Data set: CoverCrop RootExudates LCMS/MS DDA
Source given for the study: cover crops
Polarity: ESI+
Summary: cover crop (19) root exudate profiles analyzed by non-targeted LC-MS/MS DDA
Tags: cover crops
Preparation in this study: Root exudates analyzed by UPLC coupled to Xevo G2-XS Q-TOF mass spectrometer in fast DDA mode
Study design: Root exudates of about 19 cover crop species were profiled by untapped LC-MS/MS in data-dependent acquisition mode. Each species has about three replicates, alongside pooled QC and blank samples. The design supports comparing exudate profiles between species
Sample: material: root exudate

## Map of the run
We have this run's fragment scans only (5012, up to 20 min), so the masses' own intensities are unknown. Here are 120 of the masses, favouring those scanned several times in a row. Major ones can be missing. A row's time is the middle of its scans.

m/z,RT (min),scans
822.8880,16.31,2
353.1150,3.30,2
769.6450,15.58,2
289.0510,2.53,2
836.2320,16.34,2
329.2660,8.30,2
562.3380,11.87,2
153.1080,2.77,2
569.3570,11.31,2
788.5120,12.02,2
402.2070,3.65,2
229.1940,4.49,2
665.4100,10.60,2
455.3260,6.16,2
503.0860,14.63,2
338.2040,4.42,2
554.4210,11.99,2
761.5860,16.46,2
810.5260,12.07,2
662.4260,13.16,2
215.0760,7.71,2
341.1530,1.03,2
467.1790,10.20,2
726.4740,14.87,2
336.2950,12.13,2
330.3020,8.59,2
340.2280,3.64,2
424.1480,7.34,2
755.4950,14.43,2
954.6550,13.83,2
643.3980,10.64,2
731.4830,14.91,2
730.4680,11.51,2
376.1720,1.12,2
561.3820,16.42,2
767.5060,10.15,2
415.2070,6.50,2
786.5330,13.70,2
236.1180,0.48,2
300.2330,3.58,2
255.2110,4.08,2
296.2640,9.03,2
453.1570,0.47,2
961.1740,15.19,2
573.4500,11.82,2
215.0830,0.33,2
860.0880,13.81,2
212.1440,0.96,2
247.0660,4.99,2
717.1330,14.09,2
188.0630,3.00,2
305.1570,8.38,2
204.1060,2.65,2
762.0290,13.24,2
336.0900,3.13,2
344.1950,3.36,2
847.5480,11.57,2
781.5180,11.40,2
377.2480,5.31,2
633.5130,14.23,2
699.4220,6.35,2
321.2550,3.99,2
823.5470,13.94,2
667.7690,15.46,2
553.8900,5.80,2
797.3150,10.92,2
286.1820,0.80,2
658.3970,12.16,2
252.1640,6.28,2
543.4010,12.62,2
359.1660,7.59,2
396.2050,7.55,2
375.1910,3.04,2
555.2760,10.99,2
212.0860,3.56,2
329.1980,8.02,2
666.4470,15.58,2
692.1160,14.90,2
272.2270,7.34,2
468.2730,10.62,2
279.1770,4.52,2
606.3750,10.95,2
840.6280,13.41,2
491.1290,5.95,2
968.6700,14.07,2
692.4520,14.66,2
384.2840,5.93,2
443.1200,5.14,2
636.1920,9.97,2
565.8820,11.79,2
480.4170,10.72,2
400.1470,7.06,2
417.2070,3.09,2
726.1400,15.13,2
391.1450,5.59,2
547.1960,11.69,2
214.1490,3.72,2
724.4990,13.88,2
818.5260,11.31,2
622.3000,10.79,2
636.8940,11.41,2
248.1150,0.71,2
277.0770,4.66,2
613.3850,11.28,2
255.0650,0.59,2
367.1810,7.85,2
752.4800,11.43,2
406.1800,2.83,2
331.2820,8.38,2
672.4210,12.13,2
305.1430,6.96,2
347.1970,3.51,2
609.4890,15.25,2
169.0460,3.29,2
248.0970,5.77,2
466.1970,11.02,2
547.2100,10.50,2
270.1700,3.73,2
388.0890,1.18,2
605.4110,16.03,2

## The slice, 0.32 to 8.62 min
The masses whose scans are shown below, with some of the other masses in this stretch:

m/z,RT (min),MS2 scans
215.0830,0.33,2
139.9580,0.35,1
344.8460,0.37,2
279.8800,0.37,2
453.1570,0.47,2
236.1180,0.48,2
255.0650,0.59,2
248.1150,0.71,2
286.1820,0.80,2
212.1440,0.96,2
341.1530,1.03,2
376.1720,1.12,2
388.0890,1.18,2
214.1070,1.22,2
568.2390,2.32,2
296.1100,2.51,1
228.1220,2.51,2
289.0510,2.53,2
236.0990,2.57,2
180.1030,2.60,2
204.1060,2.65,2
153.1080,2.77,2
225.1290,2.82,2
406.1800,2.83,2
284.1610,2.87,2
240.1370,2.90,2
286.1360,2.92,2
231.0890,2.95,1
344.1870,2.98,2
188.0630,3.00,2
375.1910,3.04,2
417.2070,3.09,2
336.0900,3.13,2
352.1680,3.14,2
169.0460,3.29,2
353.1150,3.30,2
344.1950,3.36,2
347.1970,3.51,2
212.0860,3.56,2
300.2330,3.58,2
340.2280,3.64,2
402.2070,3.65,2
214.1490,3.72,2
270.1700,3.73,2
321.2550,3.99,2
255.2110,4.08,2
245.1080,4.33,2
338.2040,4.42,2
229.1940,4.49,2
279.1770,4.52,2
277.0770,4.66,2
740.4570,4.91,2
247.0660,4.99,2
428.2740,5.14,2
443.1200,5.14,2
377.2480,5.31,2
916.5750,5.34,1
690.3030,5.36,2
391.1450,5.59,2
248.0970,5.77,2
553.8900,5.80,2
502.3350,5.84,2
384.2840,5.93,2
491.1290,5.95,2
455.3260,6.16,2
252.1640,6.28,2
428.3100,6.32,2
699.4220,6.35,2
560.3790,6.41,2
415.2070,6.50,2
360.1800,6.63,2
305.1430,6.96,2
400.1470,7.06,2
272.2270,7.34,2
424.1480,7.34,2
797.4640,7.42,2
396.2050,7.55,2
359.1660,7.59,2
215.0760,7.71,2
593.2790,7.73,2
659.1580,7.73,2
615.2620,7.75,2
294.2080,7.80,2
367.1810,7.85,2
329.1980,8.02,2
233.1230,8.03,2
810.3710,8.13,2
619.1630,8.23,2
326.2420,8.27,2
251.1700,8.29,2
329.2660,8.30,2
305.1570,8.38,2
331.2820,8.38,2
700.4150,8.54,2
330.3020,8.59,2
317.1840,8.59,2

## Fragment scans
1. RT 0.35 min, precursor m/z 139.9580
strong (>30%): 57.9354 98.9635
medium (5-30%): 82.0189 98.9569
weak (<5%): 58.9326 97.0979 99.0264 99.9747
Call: Reads as inorganic or metal-containing ion.

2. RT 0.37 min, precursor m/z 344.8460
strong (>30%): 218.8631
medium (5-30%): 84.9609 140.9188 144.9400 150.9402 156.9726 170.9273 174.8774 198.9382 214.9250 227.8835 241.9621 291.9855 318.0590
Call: Reads as inorganic or metal-containing ion.

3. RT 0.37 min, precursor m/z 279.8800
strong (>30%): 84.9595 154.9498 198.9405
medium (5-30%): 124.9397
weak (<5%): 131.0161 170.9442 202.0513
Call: Reads as inorganic or metal-containing ion.

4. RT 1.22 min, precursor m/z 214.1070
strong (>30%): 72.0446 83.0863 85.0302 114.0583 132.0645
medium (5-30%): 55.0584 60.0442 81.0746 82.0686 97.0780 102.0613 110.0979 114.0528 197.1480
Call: Best ion formula, uncertain: C10H16NO4+.

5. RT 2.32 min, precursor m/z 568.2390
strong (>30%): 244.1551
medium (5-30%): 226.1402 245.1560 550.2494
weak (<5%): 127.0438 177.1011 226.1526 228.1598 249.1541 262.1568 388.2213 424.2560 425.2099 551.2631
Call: Best ion formula, uncertain: C27H38NO12+.
Fragment ions: m/z 244.1551 C12H22NO4+

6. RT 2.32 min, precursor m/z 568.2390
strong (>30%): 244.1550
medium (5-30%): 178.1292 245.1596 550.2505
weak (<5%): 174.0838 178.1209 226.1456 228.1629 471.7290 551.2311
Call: Best ion formula, uncertain: C27H38NO12+.
Fragment ions: m/z 226.1456 C12H20NO3+ | m/z 244.1550 C12H22NO4+

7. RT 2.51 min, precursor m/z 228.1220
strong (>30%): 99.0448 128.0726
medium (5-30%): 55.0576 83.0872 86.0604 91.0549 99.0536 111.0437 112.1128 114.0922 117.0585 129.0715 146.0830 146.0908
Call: Best ion formula, uncertain: C11H18NO4+.
Fragment ions: m/z 86.0604 C4H8NO+ | m/z 91.0549 C7H7+ | m/z 99.0448 C5H7O2+ | m/z 111.0437 C6H7O2+ | m/z 112.1128 C7H14N+ | m/z 114.0922 C6H12NO+

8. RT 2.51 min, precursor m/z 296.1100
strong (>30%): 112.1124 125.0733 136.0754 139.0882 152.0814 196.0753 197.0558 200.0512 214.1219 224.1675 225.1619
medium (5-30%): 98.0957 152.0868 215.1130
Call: Best ion formula, uncertain: C12H19NNaO6+. This ion alone may not settle the call.

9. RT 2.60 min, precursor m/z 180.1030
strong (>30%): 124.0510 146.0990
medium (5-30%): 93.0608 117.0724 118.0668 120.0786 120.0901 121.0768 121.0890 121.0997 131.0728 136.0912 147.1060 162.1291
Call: Best ion formula, uncertain: C10H14NO2+.
Fragment ions: m/z 121.0997 C9H13+ loss of CHNO2

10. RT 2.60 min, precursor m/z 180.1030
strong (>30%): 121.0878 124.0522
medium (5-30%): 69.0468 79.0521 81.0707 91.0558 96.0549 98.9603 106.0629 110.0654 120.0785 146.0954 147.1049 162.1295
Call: Ion C10H14NO2+, likely [M+H]+ of C10H13NO2; structure open.
Fragment ions: m/z 81.0707 C6H9+ loss of C4H5NO2 | m/z 91.0558 C7H7+ loss of C3H7NO2

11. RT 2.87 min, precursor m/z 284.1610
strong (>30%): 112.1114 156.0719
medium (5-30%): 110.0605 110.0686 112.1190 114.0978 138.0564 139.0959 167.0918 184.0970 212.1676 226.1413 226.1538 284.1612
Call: Best ion formula, uncertain: C13H22N3O4+. This spectrum alone may not be enough to confirm it.

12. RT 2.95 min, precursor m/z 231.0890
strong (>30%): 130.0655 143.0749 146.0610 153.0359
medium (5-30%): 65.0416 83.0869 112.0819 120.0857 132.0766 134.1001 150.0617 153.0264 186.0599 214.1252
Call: [M+Na]+ of C14H12N2; best candidate, uncertain: Bendazol, c1ccc(Cc2nc3ccccc3[nH]2)cc1. Much of the strong signal is not assigned to this ion.

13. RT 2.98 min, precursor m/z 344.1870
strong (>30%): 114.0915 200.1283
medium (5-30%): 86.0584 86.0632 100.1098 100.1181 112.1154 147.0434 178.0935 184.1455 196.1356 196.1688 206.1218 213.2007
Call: Best ion formula, uncertain: C20H26NO4+.
Fragment ions: m/z 114.0915 C6H12NO+ | m/z 147.0434 C9H7O2+ | m/z 196.1688 C12H22NO+ | m/z 200.1283 C10H18NO3+

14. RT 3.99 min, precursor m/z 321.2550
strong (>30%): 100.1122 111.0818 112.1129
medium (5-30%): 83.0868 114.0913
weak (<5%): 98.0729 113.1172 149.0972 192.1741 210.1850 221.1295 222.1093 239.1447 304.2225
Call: [M+H]+ of C19H32N2O2; best candidate, uncertain: Camylofin, CCN(CC)CCNC(C(=O)OCCC(C)C)c1ccccc1.
Fragment ions: m/z 83.0868 C6H11+ | m/z 100.1122 C6H14N+ | m/z 111.0818 C7H11O+ | m/z 112.1129 C7H14N+ | m/z 114.0913 C6H12NO+ | m/z 210.1850 C13H24NO+ | m/z 221.1295 C12H17N2O2+
Candidates for C19H32N2O2 [M+H]+, with the chance of each: Camylofin, CCN(CC)CCNC(C(=O)OCCC(C)C)c1ccccc1: 54% | other: 46%

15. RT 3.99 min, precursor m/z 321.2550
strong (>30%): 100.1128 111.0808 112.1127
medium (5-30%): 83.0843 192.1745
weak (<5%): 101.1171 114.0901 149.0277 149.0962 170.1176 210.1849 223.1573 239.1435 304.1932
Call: [M+H]+ of C19H32N2O2; best candidate, uncertain: Camylofin, CCN(CC)CCNC(C(=O)OCCC(C)C)c1ccccc1.
Fragment ions: m/z 83.0843 C6H11+ | m/z 100.1128 C6H14N+ | m/z 111.0808 C7H11O+ | m/z 112.1127 C7H14N+ | m/z 192.1745 C13H22N+
Candidates for C19H32N2O2 [M+H]+, with the chance of each: Camylofin, CCN(CC)CCNC(C(=O)OCCC(C)C)c1ccccc1: 54% | other: 46%

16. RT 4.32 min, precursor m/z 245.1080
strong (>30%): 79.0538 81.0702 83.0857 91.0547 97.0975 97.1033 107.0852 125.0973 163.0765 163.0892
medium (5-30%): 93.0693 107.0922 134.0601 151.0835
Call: Best ion formula, uncertain: C9H17N4O2S+. This scan alone may not settle the call.
Fragment ions: m/z 79.0538 C6H7+ | m/z 81.0702 C6H9+ | m/z 83.0857 C6H11+ | m/z 91.0547 C7H7+ | m/z 93.0693 C7H9+ | m/z 134.0601 C8H8NO+ | m/z 163.0892 C6H15N2OS+ loss of C3H2N2O
Candidates for C9H16N4O2S [M+H]+, with the chance of each: 8-(5-sulfanylidene-2H-tetrazol-1-yl)octanoic acid, O=C(O)CCCCCCCn1[nH]nnc1=S: 24% | other: 76%

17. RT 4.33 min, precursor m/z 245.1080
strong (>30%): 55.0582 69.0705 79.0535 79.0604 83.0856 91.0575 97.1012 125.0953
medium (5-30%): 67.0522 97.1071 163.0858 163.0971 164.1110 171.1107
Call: Best ion formula, uncertain: C9H17N4O2S+. This scan alone may not settle the call.
Fragment ions: m/z 69.0705 C5H9+ | m/z 79.0535 C6H7+ | m/z 83.0856 C6H11+ | m/z 91.0575 C4H11S+ | m/z 97.1012 C7H13+ | m/z 163.0858 C9H11N2O+ | m/z 163.0971 C8H11N4+
Candidates for C9H16N4O2S [M+H]+, with the chance of each: 8-(5-sulfanylidene-2H-tetrazol-1-yl)octanoic acid, O=C(O)CCCCCCCn1[nH]nnc1=S: 24% | other: 76%

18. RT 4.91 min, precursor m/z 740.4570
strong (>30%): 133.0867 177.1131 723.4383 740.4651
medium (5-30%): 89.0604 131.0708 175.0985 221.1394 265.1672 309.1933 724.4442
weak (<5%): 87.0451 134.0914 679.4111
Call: [M+NH4]+ of C32H66O17; best candidate, uncertain: HO-PEG16-OH, OCCOCCOCCOCCOCCOCCOCCOCCOCCOCCOCCOCCOCCOCCOCCOCCO. This scan alone may not settle the call.
Fragment ions: m/z 89.0604 C4H9O2+ | m/z 131.0708 C6H11O3+ | m/z 133.0867 C6H13O3+ | m/z 177.1131 C8H17O4+ | m/z 221.1394 C10H21O5+ | m/z 723.4383 C32H67O17+ loss of NH3 | m/z 740.4651 precursor
Candidates for C32H66O17 [M+NH4]+, with the chance of each: HO-PEG16-OH, OCCOCCOCCOCCOCCOCCOCCOCCOCCOCCOCCOCCOCCOCCOCCOCCO: 51% | other: 49%

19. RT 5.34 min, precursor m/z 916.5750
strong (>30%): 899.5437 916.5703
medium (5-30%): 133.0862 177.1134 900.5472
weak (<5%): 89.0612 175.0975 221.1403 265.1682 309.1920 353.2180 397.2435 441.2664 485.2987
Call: Best ion formula, uncertain: C40H86NO21+. This scan alone may not settle the call.
Fragment ions: m/z 89.0612 C4H9O2+ | m/z 133.0862 C6H13O3+ | m/z 177.1134 C8H17O4+ | m/z 309.1920 C14H29O7+ | m/z 899.5437 C40H83O21+ loss of NH3 | m/z 916.5703 precursor
Candidates for C40H82O21 [M+NH4]+, with the chance of each: OCCOCCOCCOCCOCCOCCOCCOCCOCCOCCOCCOCCOCCOCCOCCOCCOCCOCCOCCOCCO: 24% | other: 76%

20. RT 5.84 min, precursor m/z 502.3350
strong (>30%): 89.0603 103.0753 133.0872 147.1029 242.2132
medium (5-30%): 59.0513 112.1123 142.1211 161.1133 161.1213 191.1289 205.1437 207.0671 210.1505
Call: Best ion formula, uncertain: C22H44N7O6+. This spectrum alone may not be enough to confirm it.
Fragment ions: m/z 103.0753 C5H11O2+ | m/z 112.1123 C7H14N+ | m/z 147.1029 C7H15O3+ | m/z 210.1505 C12H20NO2+ | m/z 242.2132 C14H28NO2+

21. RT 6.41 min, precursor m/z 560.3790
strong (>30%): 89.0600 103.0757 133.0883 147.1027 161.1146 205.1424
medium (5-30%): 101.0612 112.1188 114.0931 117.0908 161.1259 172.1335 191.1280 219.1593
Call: Best ion formula, uncertain: C29H54NO9+. This spectrum alone may not be enough to confirm it.
Fragment ions: m/z 89.0600 C4H9O2+ | m/z 101.0612 C5H9O2+ | m/z 103.0757 C5H11O2+ | m/z 117.0908 C6H13O2+ | m/z 147.1027 C7H15O3+ | m/z 172.1335 C9H18NO2+ | m/z 191.1280 C9H19O4+ | m/z 205.1424 C10H21O4+ | m/z 219.1593 C11H23O4+

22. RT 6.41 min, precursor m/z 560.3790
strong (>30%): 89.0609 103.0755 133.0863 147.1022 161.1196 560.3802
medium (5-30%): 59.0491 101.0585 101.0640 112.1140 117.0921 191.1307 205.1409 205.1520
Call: Best ion formula, uncertain: C29H54NO9+. This spectrum alone may not be enough to confirm it.
Fragment ions: m/z 59.0491 C3H7O+ | m/z 89.0609 C4H9O2+ | m/z 101.0585 C5H9O2+ | m/z 103.0755 C5H11O2+ | m/z 117.0921 C6H13O2+ | m/z 133.0863 C6H13O3+ | m/z 147.1022 C7H15O3+ | m/z 560.3802 precursor

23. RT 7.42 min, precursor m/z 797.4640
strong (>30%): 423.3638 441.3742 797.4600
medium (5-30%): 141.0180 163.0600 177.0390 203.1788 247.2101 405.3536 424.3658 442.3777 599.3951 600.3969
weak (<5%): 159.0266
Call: Tentatively Soyasaponin III, CC1(C)CC(O)C2(C)CCC3(C)C(=CCC4C5(C)CCC(OC6OC(C(=O)O)C(O)C(O)C6OC6OC(CO)C(O)C(O)C6O)C(C)(CO)C5CCC43C)C2C1 or a related isomer (C42H68O14, [M+H]+).
Fragment ions: m/z 141.0180 C6H5O4+ | m/z 163.0600 C6H11O5+ | m/z 177.0390 C6H9O6+ | m/z 203.1788 C15H23+ | m/z 423.3638 C30H47O+ | m/z 441.3742 C30H49O2+ | m/z 797.4600 precursor
Candidates for C42H68O14 [M+H]+, with the chance of each: Soyasaponin III, CC1(C)CC(O)C2(C)CCC3(C)C(=CCC4C5(C)CCC(OC6OC(C(=O)O)C(O)C(O)C6OC6OC(CO)C(O)C(O)C6O)C(C)(CO)C5CCC43C)C2C1: 38% | CC1(C)CC2C3=CCC4C5(C)CCC(OC6OC(C(=O)O)C(O)C(O)C6OC6OC(CO)C(O)C(O)C6O)C(C)(CO)C5CCC4(C)C3(C)CCC2(C)CC1O: 13% | other: 49%

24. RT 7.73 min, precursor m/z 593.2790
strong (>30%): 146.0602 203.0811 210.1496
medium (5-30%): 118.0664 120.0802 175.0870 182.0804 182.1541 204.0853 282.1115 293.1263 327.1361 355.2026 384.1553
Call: Ion C32H41N4O5S+, likely [M+NH4]+ of C32H37N3O5S; structure open.
Fragment ions: m/z 118.0664 C8H8N+ | m/z 120.0802 C8H10N+ | m/z 146.0602 C9H8NO+ | m/z 175.0870 C10H11N2O+ | m/z 182.0804 C9H12NO3+ | m/z 182.1541 C11H20NO+ | m/z 203.0811 C11H11N2O2+ | m/z 210.1496 C12H20NO2+

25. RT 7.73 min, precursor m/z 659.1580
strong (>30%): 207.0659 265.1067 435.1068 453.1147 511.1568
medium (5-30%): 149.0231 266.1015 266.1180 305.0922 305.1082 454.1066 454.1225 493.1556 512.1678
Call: Best ion formula, uncertain: C29H32NaO16+.
Fragment ions: m/z 149.0231 C8H5O3+ | m/z 207.0659 C11H11O4+ | m/z 305.0922 C21H14NaO+ | m/z 305.1082 C9H21O11+

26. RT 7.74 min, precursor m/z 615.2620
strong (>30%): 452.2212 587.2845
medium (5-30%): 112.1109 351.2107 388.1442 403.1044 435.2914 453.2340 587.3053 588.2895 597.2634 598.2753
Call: Best ion formula, uncertain: C32H40N4NaO5S+. This ion alone may not settle the call.
Fragment ions: m/z 112.1109 C7H14N+ | m/z 435.2914 C29H39O3+

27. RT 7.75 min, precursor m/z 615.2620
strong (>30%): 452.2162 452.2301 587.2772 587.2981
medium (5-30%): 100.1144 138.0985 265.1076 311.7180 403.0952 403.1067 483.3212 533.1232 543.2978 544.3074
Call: Best ion formula, uncertain: C32H40N4NaO5S+. This ion alone may not settle the call.
Fragment ions: m/z 403.0952 C22H20NaO4S+

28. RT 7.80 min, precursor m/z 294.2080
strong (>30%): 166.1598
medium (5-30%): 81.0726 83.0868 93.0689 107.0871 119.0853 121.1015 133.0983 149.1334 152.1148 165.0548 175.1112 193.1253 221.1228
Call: Best ion formula, uncertain: C17H28NO3+. This scan alone may not settle the call.
Fragment ions: m/z 83.0868 C6H11+ | m/z 93.0689 C7H9+ | m/z 107.0871 C8H11+ | m/z 119.0853 C9H11+ | m/z 121.1015 C9H13+ | m/z 149.1334 C11H17+ | m/z 165.0548 C9H9O3+ | m/z 166.1598 C11H20N+ | m/z 175.1112 C12H15O+

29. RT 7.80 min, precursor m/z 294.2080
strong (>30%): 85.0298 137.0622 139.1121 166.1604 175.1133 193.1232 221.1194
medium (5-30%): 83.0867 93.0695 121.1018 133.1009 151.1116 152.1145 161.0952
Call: Best ion formula, uncertain: C17H28NO3+. This scan alone may not settle the call.
Fragment ions: m/z 83.0867 C6H11+ | m/z 85.0298 C4H5O2+ | m/z 93.0695 C7H9+ | m/z 121.1018 C9H13+ | m/z 133.1009 C10H13+ | m/z 139.1121 C9H15O+ | m/z 151.1116 C10H15O+ | m/z 161.0952 C11H13O+ | m/z 166.1604 C11H20N+ | m/z 175.1133 C12H15O+ | m/z 193.1232 C12H17O2+ | m/z 221.1194 C13H17O3+ loss of C4H11N

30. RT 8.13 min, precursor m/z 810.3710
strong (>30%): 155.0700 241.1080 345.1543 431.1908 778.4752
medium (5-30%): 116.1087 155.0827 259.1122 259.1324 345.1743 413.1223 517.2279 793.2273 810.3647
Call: [M+NH4]+ of C36H56O19; best candidate, uncertain: CC(O)CC(=O)OC(C)CC(=O)OC(C)CC(=O)OC(C)CC(=O)OC(C)CC(=O)OC(C)CC(=O)OC(C)CC(=O)OC(C)CC(=O)OC(C)CC(=O)O. This scan alone may not settle the call.
Fragment ions: m/z 155.0700 C8H11O3+ | m/z 241.1080 C12H17O5+ | m/z 259.1122 C19H15O+ | m/z 259.1324 C16H19O3+ | m/z 345.1543 C16H25O8+ | m/z 345.1743 C13H29O10+ | m/z 413.1223 C22H21O8+ | m/z 431.1908 C20H31O10+ | m/z 517.2279 C24H37O12+
Candidates for C36H56O19 [M+NH4]+, with the chance of each: CC(O)CC(=O)OC(C)CC(=O)OC(C)CC(=O)OC(C)CC(=O)OC(C)CC(=O)OC(C)CC(=O)OC(C)CC(=O)OC(C)CC(=O)OC(C)CC(=O)O: 54% | other: 46%

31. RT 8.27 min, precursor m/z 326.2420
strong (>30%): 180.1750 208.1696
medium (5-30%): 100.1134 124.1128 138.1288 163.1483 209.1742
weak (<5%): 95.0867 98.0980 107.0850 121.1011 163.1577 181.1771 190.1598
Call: Best ion formula, uncertain: C20H33NNaO+. This ion alone may not settle the call.
Fragment ions: m/z 100.1134 C6H14N+ | m/z 124.1128 C8H14N+ | m/z 138.1288 C9H16N+ | m/z 163.1483 C12H19+ | m/z 180.1750 C12H22N+ | m/z 190.1598 C13H20N+ | m/z 208.1696 C13H22NO+

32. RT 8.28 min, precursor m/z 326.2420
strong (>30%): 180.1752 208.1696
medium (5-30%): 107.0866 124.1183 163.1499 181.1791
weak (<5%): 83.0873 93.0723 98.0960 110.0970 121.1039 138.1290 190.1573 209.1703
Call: Best ion formula, uncertain: C20H33NNaO+. This ion alone may not settle the call.
Fragment ions: m/z 107.0866 C8H11+ | m/z 138.1290 C9H16N+ | m/z 180.1752 C12H22N+ | m/z 208.1696 C13H22NO+

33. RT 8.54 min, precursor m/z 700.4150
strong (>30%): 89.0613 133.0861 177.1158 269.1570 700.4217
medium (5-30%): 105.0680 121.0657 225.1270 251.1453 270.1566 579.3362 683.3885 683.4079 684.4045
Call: Best ion formula, uncertain: C32H62NO15+. This spectrum alone may not be enough to confirm it.
Fragment ions: m/z 89.0613 C4H9O2+ | m/z 121.0657 C8H9O+ | m/z 133.0861 C6H13O3+ | m/z 225.1270 C16H17O+ | m/z 251.1453 C18H19O+ | m/z 269.1570 C11H25O7+ | m/z 270.1566 C10H24NO7+ | m/z 579.3362 C28H51O12+ | m/z 683.3885 C32H59O15+ loss of NH3

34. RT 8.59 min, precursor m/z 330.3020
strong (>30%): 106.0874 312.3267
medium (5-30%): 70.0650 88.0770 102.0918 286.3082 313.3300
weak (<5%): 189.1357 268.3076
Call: Best ion formula, uncertain: C19H40NO3+.

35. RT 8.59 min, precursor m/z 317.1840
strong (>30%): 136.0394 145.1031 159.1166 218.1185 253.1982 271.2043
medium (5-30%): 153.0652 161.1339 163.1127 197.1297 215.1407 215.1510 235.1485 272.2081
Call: Best ion formula, uncertain: C13H25N4O5+. This spectrum alone may not be enough to confirm it. Much of the strong signal is not assigned to this ion.

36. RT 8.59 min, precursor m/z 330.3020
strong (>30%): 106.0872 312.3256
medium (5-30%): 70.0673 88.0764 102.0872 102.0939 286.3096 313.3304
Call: Best ion formula, uncertain: C19H40NO3+.

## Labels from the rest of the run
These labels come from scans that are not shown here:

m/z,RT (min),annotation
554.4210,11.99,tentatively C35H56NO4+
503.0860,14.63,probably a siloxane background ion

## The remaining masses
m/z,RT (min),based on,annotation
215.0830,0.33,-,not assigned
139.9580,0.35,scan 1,probably an inorganic or metal-containing ion
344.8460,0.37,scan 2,probably an inorganic or metal-containing ion
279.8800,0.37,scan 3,probably an inorganic or metal-containing ion
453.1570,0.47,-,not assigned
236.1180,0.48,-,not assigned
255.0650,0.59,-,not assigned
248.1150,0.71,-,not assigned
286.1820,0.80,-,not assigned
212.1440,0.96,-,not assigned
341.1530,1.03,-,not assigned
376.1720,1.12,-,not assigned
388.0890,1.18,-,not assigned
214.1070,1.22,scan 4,tentatively C10H16NO4+
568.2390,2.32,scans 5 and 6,tentatively C27H38NO12+
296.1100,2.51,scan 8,tentatively C12H19NNaO6+
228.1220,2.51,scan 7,tentatively C11H18NO4+
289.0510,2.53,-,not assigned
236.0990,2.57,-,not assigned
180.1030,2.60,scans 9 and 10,probably C10H13NO2 [M+H]+
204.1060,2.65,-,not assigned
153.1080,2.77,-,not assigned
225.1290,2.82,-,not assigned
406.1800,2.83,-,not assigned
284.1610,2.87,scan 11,tentatively C13H22N3O4+
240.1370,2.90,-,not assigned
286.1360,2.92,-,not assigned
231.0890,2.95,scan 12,"tentatively Bendazol, C14H12N2 [M+Na]+ (the spectrum may be mixed)"
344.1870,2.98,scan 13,tentatively C20H26NO4+
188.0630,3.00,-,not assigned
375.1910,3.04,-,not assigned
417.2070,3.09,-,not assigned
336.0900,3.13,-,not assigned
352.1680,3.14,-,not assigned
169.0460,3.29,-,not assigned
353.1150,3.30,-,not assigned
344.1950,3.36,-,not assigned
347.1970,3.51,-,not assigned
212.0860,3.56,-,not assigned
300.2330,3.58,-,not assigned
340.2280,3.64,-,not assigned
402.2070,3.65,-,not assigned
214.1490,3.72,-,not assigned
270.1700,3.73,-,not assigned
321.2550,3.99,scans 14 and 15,"tentatively Camylofin, C19H32N2O2 [M+H]+"
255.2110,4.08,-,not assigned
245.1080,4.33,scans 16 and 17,tentatively C9H17N4O2S+
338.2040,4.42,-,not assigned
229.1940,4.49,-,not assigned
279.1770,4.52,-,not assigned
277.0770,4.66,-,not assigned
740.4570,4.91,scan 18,"tentatively HO-PEG16-OH, C32H66O17 [M+NH4]+, usually a lab contaminant"
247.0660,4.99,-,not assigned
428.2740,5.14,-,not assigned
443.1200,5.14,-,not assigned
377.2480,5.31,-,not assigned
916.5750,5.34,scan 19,tentatively C40H86NO21+
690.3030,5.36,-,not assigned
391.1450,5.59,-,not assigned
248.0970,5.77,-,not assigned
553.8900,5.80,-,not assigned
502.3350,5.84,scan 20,tentatively C22H44N7O6+
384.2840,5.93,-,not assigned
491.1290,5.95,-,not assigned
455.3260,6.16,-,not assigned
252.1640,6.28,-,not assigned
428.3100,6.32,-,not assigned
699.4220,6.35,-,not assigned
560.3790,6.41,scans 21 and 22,tentatively C29H54NO9+
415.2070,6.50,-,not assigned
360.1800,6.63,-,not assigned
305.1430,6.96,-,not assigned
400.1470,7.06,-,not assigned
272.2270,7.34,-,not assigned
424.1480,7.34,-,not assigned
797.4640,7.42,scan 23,"tentatively Soyasaponin III or an isomer, C42H68O14 [M+H]+"
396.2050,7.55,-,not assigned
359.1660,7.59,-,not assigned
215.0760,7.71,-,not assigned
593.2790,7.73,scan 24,probably C32H37N3O5S [M+NH4]+
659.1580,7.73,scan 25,tentatively C29H32NaO16+
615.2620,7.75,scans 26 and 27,tentatively C32H40N4NaO5S+
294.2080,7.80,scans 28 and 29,tentatively C17H28NO3+
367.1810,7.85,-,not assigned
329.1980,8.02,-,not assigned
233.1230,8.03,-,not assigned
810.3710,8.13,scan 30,"tentatively CC(O)CC(=O)OC(C)CC(=O)OC(C)CC(=O)OC(C)CC(=O)OC(C)CC(=O)OC(C)CC(=O)OC(C)CC(=O)OC(C)CC(=O)OC(C)CC(=O)O, C36H56O19 [M+NH4]+, usually a lab contaminant"
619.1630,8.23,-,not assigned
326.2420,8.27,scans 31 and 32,tentatively C20H33NNaO+
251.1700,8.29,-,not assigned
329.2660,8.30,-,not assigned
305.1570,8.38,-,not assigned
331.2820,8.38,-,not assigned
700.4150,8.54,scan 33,tentatively C32H62NO15+
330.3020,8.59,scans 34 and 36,tentatively C19H40NO3+
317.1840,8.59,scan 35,tentatively C13H25N4O5+ (the spectrum may be mixed)
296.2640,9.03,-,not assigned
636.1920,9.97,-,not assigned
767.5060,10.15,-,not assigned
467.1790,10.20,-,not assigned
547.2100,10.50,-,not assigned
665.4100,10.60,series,"likely a PEG-type polymer or detergent, in a series 44.026 Da apart in neutral mass"
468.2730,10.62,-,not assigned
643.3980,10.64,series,"likely a PEG-type polymer or detergent, in a series 44.026 Da apart in neutral mass"
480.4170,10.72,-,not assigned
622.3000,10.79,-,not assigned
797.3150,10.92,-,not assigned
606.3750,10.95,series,"likely a PEG-type polymer or detergent, in a series 44.026 Da apart in neutral mass"
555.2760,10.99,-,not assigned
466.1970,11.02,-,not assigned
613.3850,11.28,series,"likely a PEG-type polymer or detergent, in a series 44.026 Da apart in neutral mass"
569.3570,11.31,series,"likely a PEG-type polymer or detergent, in a series 44.026 Da apart in neutral mass"
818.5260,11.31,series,"likely a PEG-type polymer or detergent, in a series 44.026 Da apart in neutral mass"
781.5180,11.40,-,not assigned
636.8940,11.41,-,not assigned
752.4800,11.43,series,"likely a PEG-type polymer or detergent, in a series 44.026 Da apart in neutral mass"
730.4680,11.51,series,"likely a PEG-type polymer or detergent, in a series 44.026 Da apart in neutral mass"
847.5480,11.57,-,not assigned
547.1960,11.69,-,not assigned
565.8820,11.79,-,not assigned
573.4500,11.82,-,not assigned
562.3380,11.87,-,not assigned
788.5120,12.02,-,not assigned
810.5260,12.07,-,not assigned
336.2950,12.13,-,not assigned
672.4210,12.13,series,"likely a PEG-type polymer or detergent, in a series 44.026 Da apart in neutral mass"
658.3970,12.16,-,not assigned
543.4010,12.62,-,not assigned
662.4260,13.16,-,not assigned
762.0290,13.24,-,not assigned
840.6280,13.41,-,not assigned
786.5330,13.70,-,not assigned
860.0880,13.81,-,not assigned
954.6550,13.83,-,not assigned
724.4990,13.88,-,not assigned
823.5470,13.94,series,"likely a PEG-type polymer or detergent, in a series 44.026 Da apart in neutral mass"
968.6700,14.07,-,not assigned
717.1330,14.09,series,"likely a PEG-type polymer or detergent, in a series 44.026 Da apart in neutral mass"
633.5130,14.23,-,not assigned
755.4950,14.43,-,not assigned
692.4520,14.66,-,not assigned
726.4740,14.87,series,"likely a PEG-type polymer or detergent, in a series 44.026 Da apart in neutral mass"
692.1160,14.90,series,"likely a PEG-type polymer or detergent, in a series 44.026 Da apart in neutral mass"
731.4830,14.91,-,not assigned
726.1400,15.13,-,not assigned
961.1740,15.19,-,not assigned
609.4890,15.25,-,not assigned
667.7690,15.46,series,"likely a PEG-type polymer or detergent, in a series 44.026 Da apart in neutral mass"
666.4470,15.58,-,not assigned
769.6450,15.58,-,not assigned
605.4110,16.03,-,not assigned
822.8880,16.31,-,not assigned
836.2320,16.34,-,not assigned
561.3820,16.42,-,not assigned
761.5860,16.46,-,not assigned